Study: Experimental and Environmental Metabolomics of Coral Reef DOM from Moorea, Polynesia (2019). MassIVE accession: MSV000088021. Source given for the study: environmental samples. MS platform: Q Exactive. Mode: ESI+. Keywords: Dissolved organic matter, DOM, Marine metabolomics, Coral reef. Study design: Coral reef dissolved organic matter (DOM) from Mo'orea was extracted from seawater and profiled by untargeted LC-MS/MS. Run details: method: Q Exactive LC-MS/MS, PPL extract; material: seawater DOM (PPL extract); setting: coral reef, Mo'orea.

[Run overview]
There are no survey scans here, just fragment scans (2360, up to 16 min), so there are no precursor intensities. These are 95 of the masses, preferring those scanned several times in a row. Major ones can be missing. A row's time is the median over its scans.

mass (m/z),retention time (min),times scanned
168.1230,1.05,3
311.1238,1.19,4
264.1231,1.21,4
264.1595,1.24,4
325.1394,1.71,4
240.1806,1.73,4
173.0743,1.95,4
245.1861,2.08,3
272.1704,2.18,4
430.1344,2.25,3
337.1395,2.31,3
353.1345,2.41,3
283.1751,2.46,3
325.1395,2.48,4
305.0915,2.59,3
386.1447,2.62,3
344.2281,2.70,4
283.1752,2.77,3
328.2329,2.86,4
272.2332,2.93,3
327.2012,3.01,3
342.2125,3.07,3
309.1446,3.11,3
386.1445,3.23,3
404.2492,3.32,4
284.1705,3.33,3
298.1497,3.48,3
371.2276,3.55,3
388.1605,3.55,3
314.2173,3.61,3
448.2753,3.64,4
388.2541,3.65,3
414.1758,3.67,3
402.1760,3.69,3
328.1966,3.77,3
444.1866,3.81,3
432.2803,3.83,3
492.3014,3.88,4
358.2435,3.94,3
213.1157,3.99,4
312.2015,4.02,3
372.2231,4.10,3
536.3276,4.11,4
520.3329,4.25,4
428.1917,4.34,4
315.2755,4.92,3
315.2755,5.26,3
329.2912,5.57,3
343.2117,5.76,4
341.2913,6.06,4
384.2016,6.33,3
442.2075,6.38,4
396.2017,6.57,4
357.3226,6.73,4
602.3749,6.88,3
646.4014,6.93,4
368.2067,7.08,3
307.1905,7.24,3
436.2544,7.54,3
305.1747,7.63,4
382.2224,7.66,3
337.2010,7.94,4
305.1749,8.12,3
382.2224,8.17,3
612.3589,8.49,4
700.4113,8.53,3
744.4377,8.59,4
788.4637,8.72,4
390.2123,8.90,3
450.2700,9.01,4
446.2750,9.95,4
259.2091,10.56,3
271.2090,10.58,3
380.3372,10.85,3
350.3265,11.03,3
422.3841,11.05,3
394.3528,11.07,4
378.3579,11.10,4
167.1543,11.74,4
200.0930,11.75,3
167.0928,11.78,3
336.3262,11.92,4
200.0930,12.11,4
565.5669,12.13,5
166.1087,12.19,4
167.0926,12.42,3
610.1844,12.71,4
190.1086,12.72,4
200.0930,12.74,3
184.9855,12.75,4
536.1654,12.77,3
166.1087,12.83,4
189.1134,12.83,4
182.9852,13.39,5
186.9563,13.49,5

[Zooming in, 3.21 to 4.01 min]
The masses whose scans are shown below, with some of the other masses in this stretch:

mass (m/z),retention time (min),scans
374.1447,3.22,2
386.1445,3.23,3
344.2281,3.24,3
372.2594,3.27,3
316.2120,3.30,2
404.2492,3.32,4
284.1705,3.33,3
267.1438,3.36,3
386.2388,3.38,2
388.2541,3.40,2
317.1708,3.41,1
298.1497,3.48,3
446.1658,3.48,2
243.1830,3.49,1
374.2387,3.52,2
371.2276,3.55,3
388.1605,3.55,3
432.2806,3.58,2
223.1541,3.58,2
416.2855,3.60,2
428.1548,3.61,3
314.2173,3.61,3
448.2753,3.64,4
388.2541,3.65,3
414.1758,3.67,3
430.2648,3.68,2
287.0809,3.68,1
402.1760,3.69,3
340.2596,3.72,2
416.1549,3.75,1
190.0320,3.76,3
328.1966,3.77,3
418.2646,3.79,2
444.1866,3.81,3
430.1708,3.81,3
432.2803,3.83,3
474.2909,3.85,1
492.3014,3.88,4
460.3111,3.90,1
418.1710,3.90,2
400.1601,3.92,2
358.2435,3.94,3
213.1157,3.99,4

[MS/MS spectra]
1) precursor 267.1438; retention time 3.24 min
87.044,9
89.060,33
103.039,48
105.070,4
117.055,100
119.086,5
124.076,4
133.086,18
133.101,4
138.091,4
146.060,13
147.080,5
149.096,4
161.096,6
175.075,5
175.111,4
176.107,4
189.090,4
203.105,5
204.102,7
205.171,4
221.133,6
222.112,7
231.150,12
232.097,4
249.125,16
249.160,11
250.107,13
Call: C11H23O7+; most likely C11H22O7 as [M+H]+. No structure assigned. (p = 0.99) Likely class: Carboxylic acids and derivatives.

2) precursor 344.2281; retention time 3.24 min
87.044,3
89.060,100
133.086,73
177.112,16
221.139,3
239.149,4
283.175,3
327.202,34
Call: Best structure, with high confidence: heptaethylene glycol, OCCOCCOCCOCCOCCOCCOCCO (C14H30O8, [M+NH4]+). (p = 0.96). Likely class: Organooxygen compounds.
Ranked candidates for C14H30O8 [M+NH4]+:
  heptaethylene glycol, OCCOCCOCCOCCOCCOCCOCCO 0.96
  something else 0.04

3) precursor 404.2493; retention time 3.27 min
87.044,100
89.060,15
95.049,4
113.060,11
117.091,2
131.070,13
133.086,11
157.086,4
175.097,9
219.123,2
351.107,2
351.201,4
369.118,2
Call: Composition C16H38NO10+; not identified further. This ion alone may not settle the call. (p = 0.93)

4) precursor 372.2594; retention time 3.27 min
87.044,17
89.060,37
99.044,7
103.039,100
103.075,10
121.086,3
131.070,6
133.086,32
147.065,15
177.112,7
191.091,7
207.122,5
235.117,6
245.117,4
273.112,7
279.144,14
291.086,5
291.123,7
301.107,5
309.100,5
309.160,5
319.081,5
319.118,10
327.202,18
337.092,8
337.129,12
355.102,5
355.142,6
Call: C16H38NO8+; most likely C16H34O8 as [M+NH4]+. No structure assigned. (p = 0.94) Likely class: Organooxygen compounds.

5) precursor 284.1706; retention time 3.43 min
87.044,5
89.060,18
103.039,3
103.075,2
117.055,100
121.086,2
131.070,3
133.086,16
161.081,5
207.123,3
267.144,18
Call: Elutes with scan 1, and the two masses fit one molecule, C11H22O7, as [M+H]+ there and [M+NH4]+ here. Precursor loses NH3 to 267.144. [M+NH4]+ of C11H22O7; best candidate, uncertain: COC(=O)COCCOCCOCCOCCO. (p = 0.69). Likely class: Carboxylic acids and derivatives.
Ranked candidates for C11H22O7 [M+NH4]+:
  COC(=O)COCCOCCOCCOCCO 0.69
  something else 0.31

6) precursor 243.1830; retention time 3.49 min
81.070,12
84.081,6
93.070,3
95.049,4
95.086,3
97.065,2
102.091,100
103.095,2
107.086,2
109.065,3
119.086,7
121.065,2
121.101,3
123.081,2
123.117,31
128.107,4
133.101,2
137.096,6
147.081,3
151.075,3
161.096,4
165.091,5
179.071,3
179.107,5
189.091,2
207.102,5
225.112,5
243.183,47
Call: Fragments with one fitting formula: 123.117 C9H15+, 119.086 C9H11+, 102.091 C5H12NO+, 84.081 C5H10N+, 81.070 C6H9+.

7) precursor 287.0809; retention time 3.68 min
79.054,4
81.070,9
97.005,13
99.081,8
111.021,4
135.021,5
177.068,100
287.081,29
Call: Likely CCC1(COP(C)(=O)OC)COP(C)(=O)OC1 (C9H20O6P2, [M+H]+). (p = 0.76). Likely class: Organooxygen compounds.
Ranked candidates for C9H20O6P2 [M+H]+:
  CCC1(COP(C)(=O)OC)COP(C)(=O)OC1 0.76
  something else 0.24

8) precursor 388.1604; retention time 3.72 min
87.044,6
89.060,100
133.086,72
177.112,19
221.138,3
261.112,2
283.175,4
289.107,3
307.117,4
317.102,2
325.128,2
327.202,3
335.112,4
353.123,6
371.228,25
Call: C17H26NO9+; most likely C17H22O9 as [M+NH4]+. No structure assigned. (p = 0.87)

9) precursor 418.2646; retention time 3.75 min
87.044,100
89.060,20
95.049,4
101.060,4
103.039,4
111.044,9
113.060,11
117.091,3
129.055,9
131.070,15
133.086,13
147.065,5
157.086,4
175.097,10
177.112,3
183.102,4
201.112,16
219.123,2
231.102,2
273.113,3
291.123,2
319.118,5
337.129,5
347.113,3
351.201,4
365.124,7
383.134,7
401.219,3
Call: C17H40NO10+; most likely C17H36O10 as [M+NH4]+. No structure assigned. (p = 0.81)

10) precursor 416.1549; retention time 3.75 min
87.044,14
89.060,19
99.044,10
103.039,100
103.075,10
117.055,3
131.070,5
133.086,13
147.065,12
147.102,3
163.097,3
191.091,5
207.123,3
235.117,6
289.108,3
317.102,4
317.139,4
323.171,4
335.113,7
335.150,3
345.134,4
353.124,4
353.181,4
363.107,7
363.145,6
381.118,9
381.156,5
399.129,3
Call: C18H26NO10+; most likely C18H22O10 as [M+NH4]+. No structure assigned. (p = 0.93)

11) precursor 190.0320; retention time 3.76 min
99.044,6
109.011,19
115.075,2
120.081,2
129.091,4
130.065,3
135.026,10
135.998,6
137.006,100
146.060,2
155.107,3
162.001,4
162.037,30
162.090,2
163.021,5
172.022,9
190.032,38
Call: Composition C10H8NOS+; not identified further. (p = 0.99)

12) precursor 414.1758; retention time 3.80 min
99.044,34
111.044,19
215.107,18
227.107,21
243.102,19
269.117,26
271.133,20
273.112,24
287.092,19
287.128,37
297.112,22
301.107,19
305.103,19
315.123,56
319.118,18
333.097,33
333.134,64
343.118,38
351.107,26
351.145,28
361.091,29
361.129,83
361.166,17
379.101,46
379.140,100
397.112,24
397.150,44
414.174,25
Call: C19H28NO9+; most likely C19H24O9 as [M+NH4]+. No structure assigned. (p = 0.98)

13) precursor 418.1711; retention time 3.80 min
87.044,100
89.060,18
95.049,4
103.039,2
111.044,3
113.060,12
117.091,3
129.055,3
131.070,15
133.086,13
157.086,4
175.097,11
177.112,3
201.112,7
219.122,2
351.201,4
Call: Tentative composition C18H28NO10+. (p = 0.75)

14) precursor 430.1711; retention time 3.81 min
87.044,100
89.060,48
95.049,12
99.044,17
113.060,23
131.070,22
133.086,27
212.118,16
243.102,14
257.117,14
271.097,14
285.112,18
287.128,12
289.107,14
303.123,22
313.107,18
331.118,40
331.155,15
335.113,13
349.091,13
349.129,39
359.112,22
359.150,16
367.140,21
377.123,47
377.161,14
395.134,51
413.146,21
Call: C19H28NO10+; most likely C19H24O10 as [M+NH4]+. No structure assigned. (p = 0.98)

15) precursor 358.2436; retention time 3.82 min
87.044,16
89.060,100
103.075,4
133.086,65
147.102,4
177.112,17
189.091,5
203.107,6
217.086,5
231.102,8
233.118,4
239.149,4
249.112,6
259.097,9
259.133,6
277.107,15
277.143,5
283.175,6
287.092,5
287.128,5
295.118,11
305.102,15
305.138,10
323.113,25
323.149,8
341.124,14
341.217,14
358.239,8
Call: C15H36NO8+; most likely C15H32O8 as [M+NH4]+. No structure assigned. (p = 1.00). Likely class: Organooxygen compounds.
Ranked candidates for C15H32O8 [M+NH4]+:
  COCCOCCOCCOCCOCCOCCOCCO 0.08
  OCCCOCCOCCOCCOCCOCCOCCO 0.05
  something else 0.87

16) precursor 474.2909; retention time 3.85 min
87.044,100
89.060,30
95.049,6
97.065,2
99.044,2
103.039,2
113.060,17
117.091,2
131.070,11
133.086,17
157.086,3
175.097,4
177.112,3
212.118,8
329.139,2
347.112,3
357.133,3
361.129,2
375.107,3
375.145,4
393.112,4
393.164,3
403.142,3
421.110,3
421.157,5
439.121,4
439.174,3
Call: C20H44NO11+; most likely C20H40O11 as [M+NH4]+. No structure assigned. (p = 0.89)

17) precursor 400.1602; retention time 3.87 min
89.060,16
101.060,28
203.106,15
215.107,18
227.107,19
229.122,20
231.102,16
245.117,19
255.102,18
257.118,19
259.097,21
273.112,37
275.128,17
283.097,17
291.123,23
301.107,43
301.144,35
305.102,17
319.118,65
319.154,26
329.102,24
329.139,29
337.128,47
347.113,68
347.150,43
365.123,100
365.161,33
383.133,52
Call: C18H26NO9+; most likely C18H22O9 as [M+NH4]+. No structure assigned. (p = 0.98)

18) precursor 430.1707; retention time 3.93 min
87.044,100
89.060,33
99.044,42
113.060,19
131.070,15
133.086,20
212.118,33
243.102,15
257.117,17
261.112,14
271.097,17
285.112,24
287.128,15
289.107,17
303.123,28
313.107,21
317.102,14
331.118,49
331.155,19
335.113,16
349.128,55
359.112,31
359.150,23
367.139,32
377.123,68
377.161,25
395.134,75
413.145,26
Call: Composition C19H28NO10+; not identified further. (p = 1.00)

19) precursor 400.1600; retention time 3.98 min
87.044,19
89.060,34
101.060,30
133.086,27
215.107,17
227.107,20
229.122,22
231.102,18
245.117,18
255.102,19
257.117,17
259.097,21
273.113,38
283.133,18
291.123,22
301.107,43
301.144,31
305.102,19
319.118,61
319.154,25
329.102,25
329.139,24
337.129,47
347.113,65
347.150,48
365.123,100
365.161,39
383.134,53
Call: Composition C18H26NO9+; not identified further. (p = 1.00)

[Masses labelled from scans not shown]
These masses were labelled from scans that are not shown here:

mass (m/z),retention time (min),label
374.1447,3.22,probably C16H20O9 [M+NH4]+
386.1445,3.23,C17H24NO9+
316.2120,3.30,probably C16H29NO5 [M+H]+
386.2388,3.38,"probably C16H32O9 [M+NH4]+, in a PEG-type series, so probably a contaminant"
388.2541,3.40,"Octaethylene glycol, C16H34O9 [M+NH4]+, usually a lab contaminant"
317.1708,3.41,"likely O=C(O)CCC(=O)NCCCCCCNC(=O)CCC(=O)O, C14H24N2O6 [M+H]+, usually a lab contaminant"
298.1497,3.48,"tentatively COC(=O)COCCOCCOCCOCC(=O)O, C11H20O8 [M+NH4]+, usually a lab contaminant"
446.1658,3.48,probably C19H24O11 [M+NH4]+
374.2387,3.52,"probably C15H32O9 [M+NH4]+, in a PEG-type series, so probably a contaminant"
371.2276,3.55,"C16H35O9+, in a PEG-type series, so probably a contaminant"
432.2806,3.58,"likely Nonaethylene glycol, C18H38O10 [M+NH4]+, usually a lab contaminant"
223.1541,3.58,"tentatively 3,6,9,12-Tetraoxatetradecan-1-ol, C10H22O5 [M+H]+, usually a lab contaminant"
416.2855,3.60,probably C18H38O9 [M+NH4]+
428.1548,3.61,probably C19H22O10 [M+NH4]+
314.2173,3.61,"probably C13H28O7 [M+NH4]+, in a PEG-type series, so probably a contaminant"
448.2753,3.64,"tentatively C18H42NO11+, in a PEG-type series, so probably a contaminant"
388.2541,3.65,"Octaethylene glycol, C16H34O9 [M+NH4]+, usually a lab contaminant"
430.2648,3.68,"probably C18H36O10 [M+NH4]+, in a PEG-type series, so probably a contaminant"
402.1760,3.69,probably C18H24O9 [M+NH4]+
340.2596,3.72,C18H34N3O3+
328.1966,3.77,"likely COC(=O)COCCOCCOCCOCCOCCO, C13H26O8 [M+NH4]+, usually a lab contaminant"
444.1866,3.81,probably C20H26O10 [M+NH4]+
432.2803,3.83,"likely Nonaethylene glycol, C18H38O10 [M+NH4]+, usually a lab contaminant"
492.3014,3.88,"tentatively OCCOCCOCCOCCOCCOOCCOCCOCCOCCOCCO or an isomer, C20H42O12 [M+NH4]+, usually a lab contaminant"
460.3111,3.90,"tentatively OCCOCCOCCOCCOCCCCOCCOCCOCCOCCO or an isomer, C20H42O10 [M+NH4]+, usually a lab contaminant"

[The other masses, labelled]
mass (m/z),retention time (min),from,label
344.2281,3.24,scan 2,"heptaethylene glycol, C14H30O8 [M+NH4]+, usually a lab contaminant"
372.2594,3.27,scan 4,probably C16H34O8 [M+NH4]+
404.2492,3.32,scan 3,"probably C16H38NO10+, in a PEG-type series, so probably a contaminant"
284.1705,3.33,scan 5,"tentatively COC(=O)COCCOCCOCCOCCO, C11H22O7 [M+NH4]+, usually a lab contaminant"
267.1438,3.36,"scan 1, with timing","probably [M+H]+ of the molecule that gives 284.1705 (tentatively COC(=O)COCCOCCOCCOCCO), usually a lab contaminant"
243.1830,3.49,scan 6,no label
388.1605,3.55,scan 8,probably C17H22O9 [M+NH4]+
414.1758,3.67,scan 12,probably C19H24O9 [M+NH4]+
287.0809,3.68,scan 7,"likely CCC1(COP(C)(=O)OC)COP(C)(=O)OC1, C9H20O6P2 [M+H]+, usually a lab contaminant"
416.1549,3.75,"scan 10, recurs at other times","probably C18H22O10 [M+NH4]+ (perhaps background, or a peak's tail)"
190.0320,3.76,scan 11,C10H8NOS+
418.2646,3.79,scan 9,"probably C17H36O10 [M+NH4]+, in a PEG-type series, so probably a contaminant"
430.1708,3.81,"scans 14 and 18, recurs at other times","probably C19H24O10 [M+NH4]+ (perhaps background, or a peak's tail)"
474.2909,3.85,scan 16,"probably C20H40O11 [M+NH4]+, in a PEG-type series, so probably a contaminant"
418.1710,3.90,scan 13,tentatively C18H28NO10+
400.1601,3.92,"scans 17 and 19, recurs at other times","probably C18H22O9 [M+NH4]+ (perhaps background, or a peak's tail)"
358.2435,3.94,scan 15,"probably C15H32O8 [M+NH4]+, in a PEG-type series, so probably a contaminant"
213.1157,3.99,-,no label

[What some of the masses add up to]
- At 3.33 min, 2 masses probably come from one molecule, tentatively COC(=O)COCCOCCOCCOCCO (C11H22O7), usually a lab contaminant: 284.1705 [M+NH4]+ and 267.1438 [M+H]+.